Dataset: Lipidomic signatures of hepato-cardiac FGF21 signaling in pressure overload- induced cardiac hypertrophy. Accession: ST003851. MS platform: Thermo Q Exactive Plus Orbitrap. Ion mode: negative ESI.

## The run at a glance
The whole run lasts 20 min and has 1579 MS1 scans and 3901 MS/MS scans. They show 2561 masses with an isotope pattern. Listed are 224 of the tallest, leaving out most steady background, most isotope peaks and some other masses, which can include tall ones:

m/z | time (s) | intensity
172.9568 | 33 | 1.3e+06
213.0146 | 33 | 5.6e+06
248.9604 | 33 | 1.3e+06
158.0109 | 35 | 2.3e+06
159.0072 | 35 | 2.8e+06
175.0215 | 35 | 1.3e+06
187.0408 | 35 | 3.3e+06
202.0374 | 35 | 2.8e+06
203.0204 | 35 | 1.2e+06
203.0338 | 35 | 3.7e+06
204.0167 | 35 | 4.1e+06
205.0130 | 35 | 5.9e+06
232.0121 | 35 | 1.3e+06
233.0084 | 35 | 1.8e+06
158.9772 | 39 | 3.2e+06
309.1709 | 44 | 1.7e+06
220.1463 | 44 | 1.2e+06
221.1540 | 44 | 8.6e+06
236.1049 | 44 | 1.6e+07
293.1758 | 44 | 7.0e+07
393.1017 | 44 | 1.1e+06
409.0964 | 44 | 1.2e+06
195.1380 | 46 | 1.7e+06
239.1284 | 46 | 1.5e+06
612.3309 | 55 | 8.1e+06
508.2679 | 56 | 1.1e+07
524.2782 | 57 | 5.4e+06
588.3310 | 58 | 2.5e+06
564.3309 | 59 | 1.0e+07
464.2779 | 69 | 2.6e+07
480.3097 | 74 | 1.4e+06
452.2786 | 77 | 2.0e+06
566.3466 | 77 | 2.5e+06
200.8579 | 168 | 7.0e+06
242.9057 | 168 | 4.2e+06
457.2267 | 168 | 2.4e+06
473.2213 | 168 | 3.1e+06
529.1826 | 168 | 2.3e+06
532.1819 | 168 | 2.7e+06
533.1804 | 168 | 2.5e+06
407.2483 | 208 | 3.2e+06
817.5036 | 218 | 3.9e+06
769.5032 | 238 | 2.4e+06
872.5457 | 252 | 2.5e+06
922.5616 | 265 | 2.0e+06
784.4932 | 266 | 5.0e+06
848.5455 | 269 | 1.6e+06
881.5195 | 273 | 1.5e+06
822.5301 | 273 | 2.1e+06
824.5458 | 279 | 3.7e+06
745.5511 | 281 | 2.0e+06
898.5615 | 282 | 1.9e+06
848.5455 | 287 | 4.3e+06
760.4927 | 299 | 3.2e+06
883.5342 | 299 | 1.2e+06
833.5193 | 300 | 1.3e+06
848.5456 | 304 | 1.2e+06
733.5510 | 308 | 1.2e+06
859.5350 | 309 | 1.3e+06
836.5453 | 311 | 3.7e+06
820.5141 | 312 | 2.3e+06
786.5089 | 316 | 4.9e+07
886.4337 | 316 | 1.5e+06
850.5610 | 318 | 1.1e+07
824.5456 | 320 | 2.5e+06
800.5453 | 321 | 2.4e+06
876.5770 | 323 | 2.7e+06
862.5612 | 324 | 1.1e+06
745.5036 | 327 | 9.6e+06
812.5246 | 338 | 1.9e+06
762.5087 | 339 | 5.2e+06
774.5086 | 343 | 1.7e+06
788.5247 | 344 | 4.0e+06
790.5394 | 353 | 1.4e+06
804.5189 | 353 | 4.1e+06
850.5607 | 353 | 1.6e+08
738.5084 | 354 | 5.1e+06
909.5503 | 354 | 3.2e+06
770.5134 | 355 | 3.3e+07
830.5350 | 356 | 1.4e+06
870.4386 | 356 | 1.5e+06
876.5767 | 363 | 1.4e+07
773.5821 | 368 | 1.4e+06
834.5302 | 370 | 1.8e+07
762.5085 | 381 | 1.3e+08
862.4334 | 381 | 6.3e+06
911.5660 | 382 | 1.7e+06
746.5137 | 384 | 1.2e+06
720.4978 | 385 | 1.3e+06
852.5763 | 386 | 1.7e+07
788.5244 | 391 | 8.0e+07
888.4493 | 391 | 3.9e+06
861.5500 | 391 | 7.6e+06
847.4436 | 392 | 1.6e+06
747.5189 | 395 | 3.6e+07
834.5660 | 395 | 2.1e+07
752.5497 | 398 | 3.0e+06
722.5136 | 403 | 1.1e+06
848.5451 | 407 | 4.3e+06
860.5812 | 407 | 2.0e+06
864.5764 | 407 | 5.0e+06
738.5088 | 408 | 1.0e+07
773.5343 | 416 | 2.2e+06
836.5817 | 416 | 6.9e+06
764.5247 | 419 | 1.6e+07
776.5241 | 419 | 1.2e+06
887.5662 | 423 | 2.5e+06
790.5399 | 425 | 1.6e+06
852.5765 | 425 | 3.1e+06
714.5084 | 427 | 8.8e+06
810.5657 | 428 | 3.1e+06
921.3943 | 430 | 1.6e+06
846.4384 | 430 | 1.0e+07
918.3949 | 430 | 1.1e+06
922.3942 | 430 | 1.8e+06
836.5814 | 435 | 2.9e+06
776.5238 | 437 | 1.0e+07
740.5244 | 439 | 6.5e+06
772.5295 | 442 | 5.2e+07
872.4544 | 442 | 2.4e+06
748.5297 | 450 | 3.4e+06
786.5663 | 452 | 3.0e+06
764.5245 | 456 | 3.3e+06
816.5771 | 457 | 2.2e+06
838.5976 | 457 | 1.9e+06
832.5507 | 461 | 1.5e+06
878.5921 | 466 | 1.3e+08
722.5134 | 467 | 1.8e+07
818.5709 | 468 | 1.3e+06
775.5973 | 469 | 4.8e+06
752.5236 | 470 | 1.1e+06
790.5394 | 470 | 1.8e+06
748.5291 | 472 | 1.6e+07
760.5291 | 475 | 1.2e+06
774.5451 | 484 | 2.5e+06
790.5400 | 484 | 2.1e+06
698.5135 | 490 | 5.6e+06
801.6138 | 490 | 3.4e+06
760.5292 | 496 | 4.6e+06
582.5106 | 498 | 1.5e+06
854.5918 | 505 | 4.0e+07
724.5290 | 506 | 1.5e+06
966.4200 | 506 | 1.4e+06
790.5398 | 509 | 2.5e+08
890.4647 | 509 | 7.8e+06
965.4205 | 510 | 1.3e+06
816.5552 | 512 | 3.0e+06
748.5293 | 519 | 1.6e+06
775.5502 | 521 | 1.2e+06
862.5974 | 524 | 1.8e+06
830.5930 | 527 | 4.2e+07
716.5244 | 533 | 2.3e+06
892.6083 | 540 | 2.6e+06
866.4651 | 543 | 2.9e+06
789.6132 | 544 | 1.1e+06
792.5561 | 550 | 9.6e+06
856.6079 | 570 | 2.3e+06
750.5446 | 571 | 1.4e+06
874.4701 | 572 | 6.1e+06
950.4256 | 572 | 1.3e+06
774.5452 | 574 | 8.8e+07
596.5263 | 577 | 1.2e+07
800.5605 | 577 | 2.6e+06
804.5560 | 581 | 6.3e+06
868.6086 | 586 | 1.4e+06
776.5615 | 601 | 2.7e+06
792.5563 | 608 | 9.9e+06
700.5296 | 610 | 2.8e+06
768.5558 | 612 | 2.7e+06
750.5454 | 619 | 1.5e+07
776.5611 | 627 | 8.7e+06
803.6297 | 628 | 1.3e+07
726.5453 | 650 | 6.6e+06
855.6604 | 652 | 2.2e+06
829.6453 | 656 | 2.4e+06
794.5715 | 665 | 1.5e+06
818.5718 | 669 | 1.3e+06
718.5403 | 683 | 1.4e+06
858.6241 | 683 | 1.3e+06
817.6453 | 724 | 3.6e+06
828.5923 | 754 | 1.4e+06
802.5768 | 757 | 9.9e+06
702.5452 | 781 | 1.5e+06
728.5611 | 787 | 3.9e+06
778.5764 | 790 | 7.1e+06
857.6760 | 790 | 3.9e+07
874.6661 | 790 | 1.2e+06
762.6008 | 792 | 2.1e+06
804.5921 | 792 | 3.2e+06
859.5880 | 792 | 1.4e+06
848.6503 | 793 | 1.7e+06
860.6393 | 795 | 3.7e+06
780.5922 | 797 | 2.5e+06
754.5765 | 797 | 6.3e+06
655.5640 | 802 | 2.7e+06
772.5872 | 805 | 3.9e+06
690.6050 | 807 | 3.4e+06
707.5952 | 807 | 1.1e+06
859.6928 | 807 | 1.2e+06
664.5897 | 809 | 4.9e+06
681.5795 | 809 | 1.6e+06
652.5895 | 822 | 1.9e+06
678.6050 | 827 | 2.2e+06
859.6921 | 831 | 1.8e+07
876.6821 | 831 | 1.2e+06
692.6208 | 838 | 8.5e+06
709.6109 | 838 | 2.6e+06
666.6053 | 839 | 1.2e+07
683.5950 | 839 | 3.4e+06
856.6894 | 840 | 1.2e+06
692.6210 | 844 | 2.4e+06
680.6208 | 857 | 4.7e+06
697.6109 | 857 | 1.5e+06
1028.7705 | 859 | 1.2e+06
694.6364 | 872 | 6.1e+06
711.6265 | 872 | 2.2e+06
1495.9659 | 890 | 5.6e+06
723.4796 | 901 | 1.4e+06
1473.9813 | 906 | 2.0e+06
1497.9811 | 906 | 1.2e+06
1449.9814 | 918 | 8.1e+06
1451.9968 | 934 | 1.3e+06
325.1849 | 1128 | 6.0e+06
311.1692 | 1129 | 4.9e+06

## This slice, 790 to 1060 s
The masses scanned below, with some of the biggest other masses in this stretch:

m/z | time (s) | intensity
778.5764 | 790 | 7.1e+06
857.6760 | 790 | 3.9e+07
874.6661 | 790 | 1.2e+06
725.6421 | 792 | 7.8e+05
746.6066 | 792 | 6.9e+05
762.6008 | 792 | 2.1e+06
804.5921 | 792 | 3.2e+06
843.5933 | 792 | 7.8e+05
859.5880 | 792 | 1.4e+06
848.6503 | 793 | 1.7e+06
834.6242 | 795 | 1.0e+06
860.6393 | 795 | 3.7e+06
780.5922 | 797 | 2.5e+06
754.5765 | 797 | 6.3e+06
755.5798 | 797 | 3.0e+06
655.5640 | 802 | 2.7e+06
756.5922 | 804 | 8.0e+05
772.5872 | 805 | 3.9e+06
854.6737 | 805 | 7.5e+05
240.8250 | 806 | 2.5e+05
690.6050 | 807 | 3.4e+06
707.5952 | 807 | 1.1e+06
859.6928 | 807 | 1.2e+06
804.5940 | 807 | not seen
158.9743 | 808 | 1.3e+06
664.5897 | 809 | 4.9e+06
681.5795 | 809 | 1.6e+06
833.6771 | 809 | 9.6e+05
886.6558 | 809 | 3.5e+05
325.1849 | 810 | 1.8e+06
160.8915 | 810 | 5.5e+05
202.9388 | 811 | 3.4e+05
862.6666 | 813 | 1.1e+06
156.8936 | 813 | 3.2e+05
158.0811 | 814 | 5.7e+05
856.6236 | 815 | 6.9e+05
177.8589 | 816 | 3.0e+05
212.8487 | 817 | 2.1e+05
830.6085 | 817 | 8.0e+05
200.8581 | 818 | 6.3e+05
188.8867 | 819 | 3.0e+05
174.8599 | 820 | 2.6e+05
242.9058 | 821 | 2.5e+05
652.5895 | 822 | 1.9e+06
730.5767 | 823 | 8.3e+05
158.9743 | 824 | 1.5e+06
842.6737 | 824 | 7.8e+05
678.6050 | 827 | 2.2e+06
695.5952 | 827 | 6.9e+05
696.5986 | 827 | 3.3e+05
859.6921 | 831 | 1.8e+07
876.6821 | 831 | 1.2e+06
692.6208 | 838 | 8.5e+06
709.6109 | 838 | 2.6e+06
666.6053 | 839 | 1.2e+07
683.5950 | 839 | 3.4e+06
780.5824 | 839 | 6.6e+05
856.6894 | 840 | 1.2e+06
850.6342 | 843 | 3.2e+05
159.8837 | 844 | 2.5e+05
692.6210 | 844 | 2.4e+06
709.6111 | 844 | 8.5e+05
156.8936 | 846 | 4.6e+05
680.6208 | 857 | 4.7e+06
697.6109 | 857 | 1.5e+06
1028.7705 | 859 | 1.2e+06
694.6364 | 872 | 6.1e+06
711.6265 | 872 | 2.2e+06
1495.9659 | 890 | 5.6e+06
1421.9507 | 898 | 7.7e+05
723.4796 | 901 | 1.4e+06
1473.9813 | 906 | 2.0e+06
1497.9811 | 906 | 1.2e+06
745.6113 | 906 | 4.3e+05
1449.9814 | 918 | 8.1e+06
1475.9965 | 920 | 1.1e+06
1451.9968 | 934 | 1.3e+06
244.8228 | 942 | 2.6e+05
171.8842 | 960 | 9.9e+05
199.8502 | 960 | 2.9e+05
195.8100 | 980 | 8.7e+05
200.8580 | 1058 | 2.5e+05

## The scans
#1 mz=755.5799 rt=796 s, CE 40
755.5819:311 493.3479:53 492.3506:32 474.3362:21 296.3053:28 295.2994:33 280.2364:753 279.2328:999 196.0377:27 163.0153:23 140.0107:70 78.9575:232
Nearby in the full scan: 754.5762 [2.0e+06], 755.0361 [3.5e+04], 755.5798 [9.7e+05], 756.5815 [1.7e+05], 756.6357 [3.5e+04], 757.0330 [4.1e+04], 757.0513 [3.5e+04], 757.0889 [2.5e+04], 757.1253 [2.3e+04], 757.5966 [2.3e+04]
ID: Probably PE O-38:3, C43H82NO7P, as [M-H]-. What was isolated is the M+1 isotope of that ion.

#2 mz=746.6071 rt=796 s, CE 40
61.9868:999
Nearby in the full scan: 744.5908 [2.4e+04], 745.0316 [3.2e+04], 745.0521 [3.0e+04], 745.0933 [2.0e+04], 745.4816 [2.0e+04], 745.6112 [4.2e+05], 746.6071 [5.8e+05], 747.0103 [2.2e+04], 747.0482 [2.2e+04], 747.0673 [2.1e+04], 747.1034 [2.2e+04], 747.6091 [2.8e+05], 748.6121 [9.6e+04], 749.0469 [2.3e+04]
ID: Best ion formula, uncertain: C42H85NO7P-. This ion alone may not settle the call. Much of the strong signal is not assigned to this ion.

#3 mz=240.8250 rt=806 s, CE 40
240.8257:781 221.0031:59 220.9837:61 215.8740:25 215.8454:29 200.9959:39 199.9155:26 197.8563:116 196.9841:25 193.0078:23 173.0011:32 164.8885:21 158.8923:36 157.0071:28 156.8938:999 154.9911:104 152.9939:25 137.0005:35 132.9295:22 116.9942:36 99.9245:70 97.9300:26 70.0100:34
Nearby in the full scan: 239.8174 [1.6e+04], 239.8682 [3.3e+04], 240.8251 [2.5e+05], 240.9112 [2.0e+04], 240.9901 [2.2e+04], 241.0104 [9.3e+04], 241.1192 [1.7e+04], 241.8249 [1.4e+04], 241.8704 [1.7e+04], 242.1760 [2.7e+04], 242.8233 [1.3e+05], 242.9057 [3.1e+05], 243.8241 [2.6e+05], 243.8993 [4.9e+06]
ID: Reads as inorganic or metal-containing ion.

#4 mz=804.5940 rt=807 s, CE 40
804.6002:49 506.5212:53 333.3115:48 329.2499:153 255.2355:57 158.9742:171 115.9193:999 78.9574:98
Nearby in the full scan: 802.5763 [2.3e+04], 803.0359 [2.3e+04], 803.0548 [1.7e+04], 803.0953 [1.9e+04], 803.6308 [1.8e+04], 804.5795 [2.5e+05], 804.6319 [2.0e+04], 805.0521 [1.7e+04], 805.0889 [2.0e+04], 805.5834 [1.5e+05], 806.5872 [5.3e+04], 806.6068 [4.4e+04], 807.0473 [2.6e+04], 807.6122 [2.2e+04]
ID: Ion formula C47H83NO7P-; adduct and structure open. A better scan would help confirm this. Much of the strong signal is not assigned to this ion.

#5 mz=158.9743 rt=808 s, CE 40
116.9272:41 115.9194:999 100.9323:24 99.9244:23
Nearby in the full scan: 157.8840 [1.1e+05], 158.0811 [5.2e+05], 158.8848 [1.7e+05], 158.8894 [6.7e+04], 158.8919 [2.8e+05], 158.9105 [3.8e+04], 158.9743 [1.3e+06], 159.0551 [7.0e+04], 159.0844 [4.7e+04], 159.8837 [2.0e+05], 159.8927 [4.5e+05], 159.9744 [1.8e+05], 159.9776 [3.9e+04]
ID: Reads as inorganic or metal-containing ion.

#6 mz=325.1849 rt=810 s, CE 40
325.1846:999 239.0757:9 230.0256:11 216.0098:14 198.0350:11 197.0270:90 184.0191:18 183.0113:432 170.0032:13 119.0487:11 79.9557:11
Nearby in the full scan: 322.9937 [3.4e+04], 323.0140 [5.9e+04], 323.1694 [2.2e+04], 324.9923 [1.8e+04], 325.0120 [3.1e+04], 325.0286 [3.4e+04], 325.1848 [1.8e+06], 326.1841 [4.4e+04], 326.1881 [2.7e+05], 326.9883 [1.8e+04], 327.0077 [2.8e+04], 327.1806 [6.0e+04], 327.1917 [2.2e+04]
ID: [M-H]- of C18H30O3S; a weak lead is 4-dodecan-6-ylbenzenesulfonic acid, CCCCCCC(CCCCC)c1ccc(S(=O)(=O)O)cc1 or something close to it. Likely class: Benzene and substituted derivatives.
Peak formulas, by exact mass: 183.0113 C8H7O3S- (C10H22 lost) | 197.0270 C9H9O3S- (C9H20 lost) | 325.1846 C18H29O3S- (precursor)

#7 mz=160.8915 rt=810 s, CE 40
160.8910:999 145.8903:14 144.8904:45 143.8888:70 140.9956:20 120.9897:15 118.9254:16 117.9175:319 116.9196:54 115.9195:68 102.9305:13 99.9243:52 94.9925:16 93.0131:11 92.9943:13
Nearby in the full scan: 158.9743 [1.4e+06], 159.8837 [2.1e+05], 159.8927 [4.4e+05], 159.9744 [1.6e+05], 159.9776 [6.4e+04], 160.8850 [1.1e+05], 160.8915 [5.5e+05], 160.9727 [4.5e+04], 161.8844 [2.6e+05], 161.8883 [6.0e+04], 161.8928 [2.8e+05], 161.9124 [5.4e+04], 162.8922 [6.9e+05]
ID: Reads as inorganic or metal-containing ion.

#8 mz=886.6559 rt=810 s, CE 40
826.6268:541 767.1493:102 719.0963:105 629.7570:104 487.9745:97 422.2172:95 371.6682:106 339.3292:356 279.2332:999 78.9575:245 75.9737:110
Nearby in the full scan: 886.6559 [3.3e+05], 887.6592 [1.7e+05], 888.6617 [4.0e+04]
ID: Ion formula C49H93NO10P-; adduct and structure open. A better scan would help confirm this.

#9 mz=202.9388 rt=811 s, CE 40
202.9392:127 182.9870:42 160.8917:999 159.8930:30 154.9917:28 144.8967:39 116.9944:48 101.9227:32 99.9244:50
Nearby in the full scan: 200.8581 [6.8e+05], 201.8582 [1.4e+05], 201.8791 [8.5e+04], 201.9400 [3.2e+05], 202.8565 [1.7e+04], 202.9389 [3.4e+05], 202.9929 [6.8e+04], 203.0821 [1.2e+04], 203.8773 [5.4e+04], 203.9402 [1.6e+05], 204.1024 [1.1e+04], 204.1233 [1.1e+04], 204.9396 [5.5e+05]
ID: Reads as inorganic or metal-containing ion.

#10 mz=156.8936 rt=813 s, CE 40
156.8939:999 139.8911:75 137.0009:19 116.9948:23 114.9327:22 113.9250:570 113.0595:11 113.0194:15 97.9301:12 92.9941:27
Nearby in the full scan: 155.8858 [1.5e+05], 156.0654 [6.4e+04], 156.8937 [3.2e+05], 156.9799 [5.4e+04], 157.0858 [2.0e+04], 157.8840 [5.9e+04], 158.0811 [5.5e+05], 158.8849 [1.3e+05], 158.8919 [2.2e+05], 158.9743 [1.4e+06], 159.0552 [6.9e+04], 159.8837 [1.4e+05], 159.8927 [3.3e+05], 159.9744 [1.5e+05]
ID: Reads as inorganic or metal-containing ion.

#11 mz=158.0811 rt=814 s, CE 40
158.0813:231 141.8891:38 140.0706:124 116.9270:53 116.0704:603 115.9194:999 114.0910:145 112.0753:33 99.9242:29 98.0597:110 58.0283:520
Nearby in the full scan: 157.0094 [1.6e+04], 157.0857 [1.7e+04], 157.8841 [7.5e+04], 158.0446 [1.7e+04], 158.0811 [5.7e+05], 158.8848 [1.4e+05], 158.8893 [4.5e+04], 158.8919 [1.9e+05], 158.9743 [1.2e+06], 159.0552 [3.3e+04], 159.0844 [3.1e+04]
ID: Neutral losses: H2O to 140.0706, C2H2O to 116.0704, CO2 to 114.0910, C2H4O2 to 98.0597. No confident formula. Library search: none.

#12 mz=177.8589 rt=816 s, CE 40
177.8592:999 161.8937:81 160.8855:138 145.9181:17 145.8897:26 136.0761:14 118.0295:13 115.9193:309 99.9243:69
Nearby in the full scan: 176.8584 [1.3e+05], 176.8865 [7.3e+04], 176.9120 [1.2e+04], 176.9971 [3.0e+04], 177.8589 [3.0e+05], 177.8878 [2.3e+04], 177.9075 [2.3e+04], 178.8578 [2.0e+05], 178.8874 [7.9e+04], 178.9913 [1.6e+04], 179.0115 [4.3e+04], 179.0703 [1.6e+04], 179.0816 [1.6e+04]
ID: Reads as inorganic or metal-containing ion.

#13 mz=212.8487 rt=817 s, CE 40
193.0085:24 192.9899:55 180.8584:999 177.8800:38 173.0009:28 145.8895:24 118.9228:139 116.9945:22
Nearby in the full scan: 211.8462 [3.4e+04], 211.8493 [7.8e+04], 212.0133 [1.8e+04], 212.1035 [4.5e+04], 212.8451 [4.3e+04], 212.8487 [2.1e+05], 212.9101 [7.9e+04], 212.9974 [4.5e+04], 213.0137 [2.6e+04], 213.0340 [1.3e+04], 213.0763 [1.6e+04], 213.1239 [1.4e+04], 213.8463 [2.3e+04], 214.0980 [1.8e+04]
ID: Reads as inorganic or metal-containing ion. The spectrum may be mixed.

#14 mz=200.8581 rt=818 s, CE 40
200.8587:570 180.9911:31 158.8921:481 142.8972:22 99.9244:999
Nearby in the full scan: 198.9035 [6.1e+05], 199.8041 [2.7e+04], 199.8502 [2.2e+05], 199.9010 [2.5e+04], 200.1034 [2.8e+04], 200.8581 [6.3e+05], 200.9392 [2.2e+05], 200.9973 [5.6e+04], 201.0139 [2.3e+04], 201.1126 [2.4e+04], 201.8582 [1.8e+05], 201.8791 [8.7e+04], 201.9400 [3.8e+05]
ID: Reads as inorganic or metal-containing ion.

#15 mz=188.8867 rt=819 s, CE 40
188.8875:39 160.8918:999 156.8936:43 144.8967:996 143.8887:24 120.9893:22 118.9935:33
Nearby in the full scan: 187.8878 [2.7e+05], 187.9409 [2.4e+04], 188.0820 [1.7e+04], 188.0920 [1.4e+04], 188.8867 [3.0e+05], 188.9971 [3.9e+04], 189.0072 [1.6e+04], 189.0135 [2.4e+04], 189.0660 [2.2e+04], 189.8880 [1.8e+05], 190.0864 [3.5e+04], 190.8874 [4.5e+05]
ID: Reads as inorganic or metal-containing ion.

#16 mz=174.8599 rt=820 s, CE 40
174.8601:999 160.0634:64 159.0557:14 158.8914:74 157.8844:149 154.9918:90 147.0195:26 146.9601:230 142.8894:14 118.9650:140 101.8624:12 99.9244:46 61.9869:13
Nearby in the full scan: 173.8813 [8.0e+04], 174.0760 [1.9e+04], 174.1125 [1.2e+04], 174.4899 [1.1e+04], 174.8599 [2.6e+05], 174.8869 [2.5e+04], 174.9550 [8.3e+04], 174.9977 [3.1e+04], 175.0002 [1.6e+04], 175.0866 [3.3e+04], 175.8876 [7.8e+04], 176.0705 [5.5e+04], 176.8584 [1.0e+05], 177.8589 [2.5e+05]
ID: Reads as inorganic or metal-containing ion.

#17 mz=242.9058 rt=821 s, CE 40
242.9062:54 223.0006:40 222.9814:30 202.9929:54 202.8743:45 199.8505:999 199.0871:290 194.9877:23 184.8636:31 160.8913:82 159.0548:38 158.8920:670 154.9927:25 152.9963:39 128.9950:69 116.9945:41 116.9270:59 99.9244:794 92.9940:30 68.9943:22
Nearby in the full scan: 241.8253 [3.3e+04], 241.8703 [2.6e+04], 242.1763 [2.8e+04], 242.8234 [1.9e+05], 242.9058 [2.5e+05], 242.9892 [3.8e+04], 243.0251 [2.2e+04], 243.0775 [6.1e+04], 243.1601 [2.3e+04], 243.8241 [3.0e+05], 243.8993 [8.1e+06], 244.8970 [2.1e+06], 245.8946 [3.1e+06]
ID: Reads as inorganic or metal-containing ion. The spectrum may be mixed.

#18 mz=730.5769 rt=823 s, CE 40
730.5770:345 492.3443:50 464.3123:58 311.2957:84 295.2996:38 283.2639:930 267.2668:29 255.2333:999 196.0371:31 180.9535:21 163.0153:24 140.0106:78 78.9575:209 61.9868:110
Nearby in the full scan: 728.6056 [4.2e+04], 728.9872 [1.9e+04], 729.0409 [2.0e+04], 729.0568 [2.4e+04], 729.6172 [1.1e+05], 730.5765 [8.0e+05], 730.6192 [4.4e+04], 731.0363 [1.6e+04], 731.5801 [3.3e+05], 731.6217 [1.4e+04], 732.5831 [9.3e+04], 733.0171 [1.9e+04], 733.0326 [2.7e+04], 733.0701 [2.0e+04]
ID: Ion formula C41H81NO7P-; adduct and structure open.
Peak formulas, by exact mass: 255.2333 C16H31O2- | 283.2639 C18H35O2- | 311.2957 C20H39O2- | 492.3443 C25H51NO6P- | 730.5770 C41H81NO7P- (precursor)

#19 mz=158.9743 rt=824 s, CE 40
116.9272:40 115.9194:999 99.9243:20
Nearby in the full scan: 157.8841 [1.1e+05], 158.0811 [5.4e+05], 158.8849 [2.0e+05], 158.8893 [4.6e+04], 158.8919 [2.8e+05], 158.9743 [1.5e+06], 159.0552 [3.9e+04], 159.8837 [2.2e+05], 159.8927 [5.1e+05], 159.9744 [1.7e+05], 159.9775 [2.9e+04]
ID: Reads as inorganic or metal-containing ion.

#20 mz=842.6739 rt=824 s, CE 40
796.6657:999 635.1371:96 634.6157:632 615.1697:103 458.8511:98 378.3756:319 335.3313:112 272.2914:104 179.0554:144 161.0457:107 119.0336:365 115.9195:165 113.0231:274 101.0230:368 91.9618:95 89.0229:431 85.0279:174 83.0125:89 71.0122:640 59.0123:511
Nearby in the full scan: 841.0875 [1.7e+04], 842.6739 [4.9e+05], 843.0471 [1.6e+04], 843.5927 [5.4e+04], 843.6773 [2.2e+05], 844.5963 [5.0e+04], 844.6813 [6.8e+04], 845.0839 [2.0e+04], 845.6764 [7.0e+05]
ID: Neutral losses: CH2O2 to 796.6657. No confident formula. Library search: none.

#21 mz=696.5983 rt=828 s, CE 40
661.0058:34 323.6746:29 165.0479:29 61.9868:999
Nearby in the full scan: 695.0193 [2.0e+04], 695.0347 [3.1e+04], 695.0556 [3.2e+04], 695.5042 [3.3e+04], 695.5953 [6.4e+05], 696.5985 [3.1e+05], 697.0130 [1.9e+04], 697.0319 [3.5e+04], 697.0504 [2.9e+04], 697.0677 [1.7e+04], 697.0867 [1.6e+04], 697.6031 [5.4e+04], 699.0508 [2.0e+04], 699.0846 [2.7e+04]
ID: Reads as inorganic or metal-containing ion.

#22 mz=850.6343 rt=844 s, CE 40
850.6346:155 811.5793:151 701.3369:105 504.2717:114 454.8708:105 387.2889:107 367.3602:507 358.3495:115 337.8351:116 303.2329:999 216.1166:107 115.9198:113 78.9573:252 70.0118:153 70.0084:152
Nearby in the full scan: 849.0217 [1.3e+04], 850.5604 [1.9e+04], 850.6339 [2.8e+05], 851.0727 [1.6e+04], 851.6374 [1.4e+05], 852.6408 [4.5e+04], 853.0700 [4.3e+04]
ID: Probably PE 44:4, C49H90NO8P, as [M-H]-.

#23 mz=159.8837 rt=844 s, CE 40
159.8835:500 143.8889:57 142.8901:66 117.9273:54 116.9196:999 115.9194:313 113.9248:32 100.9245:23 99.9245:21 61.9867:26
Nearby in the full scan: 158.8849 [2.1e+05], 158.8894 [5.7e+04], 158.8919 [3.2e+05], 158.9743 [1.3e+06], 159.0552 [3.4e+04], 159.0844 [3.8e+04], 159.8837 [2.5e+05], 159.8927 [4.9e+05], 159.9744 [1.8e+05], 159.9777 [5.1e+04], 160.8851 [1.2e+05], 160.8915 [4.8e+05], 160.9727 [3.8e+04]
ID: Reads as inorganic or metal-containing ion. The spectrum may be mixed.

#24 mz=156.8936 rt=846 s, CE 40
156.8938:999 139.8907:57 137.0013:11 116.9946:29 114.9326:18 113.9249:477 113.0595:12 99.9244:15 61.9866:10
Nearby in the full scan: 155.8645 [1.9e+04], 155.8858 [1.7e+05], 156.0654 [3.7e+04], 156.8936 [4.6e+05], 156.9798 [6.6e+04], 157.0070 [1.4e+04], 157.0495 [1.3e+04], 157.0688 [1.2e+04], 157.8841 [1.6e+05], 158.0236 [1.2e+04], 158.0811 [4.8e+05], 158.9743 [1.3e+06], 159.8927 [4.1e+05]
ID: Reads as inorganic or metal-containing ion.

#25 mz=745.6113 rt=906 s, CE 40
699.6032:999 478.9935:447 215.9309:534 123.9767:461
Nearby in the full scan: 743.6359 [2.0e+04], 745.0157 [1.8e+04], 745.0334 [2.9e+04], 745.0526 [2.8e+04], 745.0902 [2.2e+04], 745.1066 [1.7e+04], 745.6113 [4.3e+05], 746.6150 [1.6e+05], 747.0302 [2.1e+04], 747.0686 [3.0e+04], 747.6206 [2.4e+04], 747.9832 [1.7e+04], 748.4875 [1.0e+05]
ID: Best ion formula, uncertain: C45H81N2O6-. A better scan would help confirm this. Much of the strong signal is not assigned to this ion.

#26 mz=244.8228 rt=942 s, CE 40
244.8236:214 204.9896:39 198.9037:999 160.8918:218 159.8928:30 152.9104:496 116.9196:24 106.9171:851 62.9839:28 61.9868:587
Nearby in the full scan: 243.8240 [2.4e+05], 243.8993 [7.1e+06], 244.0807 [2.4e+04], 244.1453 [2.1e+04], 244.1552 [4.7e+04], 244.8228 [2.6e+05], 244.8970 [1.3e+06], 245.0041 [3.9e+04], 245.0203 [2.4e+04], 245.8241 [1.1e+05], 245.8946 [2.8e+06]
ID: Reads as inorganic or metal-containing ion. The spectrum may be mixed.

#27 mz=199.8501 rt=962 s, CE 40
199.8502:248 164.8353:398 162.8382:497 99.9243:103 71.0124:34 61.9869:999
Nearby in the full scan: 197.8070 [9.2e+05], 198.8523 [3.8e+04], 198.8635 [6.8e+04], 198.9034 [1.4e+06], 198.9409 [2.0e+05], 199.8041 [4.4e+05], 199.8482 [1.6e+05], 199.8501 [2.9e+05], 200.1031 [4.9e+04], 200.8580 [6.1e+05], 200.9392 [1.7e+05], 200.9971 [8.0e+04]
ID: Reads as inorganic or metal-containing ion. The spectrum may be mixed.

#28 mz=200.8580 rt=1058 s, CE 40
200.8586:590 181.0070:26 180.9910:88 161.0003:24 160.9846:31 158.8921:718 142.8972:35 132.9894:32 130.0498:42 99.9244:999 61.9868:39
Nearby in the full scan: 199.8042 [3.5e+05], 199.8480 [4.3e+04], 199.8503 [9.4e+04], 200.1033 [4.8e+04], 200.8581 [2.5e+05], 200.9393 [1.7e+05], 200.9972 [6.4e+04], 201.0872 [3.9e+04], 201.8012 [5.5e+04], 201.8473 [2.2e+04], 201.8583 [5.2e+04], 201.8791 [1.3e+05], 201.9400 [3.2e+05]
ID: Reads as inorganic or metal-containing ion. The spectrum may be mixed.

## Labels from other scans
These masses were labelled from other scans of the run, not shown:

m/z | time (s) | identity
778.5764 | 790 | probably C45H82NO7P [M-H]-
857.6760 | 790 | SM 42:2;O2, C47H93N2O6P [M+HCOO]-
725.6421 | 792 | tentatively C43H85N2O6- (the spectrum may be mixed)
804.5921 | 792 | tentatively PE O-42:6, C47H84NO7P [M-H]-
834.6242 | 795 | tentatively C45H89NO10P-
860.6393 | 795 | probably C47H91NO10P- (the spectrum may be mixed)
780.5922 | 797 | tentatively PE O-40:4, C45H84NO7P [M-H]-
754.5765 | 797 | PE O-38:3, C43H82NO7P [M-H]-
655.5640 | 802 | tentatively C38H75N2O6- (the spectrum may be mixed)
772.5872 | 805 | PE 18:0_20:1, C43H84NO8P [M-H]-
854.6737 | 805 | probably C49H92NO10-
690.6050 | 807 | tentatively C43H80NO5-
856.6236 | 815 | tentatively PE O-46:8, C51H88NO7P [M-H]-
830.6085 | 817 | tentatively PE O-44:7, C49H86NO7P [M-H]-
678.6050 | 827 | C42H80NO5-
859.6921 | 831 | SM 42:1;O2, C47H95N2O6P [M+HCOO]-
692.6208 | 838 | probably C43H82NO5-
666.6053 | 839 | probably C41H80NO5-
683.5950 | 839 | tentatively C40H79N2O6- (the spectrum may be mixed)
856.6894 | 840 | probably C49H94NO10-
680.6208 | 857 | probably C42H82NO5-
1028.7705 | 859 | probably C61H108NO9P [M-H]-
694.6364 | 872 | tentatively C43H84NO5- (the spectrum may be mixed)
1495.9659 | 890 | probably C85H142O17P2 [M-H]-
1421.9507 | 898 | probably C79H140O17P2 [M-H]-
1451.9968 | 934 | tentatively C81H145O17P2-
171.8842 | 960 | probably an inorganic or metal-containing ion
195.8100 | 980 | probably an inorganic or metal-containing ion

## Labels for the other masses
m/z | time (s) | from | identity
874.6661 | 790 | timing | probably [M+NO3]- of the molecule that gives 857.6760 (SM 42:2;O2)
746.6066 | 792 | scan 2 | tentatively C42H85NO7P- (the spectrum may be mixed)
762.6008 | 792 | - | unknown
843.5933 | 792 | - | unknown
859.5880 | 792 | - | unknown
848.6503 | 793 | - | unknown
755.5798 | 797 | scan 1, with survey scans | probably an isotope peak of 754.5765
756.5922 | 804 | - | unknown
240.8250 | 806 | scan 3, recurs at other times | probably an inorganic or metal-containing ion (perhaps background, or a peak's tail)
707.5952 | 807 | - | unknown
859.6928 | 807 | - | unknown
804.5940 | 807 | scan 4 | probably C47H83NO7P- (the spectrum may be mixed) (not in the survey scan, so doubtful)
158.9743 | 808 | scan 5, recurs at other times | probably an inorganic or metal-containing ion (perhaps background, or a peak's tail)
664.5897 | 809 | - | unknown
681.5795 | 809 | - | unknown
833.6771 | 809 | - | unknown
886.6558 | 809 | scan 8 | probably C49H93NO10P-
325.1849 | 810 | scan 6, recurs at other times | tentatively 4-dodecan-6-ylbenzenesulfonic acid or an isomer, C18H30O3S [M-H]-, usually a lab contaminant (perhaps background, or a peak's tail)
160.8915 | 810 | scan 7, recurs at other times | probably an inorganic or metal-containing ion (perhaps background, or a peak's tail)
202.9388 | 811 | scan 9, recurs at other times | probably an inorganic or metal-containing ion (perhaps background, or a peak's tail)
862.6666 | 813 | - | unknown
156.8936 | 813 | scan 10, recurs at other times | probably an inorganic or metal-containing ion (perhaps background, or a peak's tail)
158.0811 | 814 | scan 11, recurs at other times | unknown (perhaps background, or a peak's tail)
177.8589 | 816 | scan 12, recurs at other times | probably an inorganic or metal-containing ion (perhaps background, or a peak's tail)
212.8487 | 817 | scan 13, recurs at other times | probably an inorganic or metal-containing ion (perhaps background, or a peak's tail)
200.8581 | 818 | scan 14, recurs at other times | probably an inorganic or metal-containing ion (perhaps background, or a peak's tail)
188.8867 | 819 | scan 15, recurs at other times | probably an inorganic or metal-containing ion (perhaps background, or a peak's tail)
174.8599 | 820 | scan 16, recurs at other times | probably an inorganic or metal-containing ion (perhaps background, or a peak's tail)
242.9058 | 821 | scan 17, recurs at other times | probably an inorganic or metal-containing ion (perhaps background, or a peak's tail)
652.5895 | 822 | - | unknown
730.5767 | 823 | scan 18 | C41H81NO7P-
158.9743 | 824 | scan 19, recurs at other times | probably an inorganic or metal-containing ion (perhaps background, or a peak's tail)
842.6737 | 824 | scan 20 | unknown
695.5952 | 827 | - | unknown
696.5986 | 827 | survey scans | probably an isotope peak of 695.5952
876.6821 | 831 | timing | probably [M+NO3]- of the molecule that gives 859.6921 (SM 42:1;O2)
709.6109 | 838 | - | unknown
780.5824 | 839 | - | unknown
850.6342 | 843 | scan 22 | likely PE 44:4, C49H90NO8P [M-H]-
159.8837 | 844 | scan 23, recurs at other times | probably an inorganic or metal-containing ion (perhaps background, or a peak's tail)
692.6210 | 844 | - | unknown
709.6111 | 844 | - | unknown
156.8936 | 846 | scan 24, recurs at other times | probably an inorganic or metal-containing ion (perhaps background, or a peak's tail)
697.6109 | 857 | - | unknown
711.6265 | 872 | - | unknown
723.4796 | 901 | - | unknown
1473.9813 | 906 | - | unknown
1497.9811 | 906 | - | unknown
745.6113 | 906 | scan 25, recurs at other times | tentatively C45H81N2O6- (the spectrum may be mixed) (perhaps background, or a peak's tail)
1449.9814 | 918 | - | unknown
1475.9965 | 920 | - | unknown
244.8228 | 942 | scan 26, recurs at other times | probably an inorganic or metal-containing ion (perhaps background, or a peak's tail)
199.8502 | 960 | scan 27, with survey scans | probably an isotope peak of 197.8513
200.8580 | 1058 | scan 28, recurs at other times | probably an inorganic or metal-containing ion (perhaps background, or a peak's tail)

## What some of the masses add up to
- At 790 s, 2 masses probably come from one molecule, SM 42:2;O2 (C47H93N2O6P): 857.6760 [M+HCOO]- and 874.6661 [M+NO3]-.
- At 831 s, 2 masses probably come from one molecule, SM 42:1;O2 (C47H95N2O6P): 859.6921 [M+HCOO]- and 876.6821 [M+NO3]-.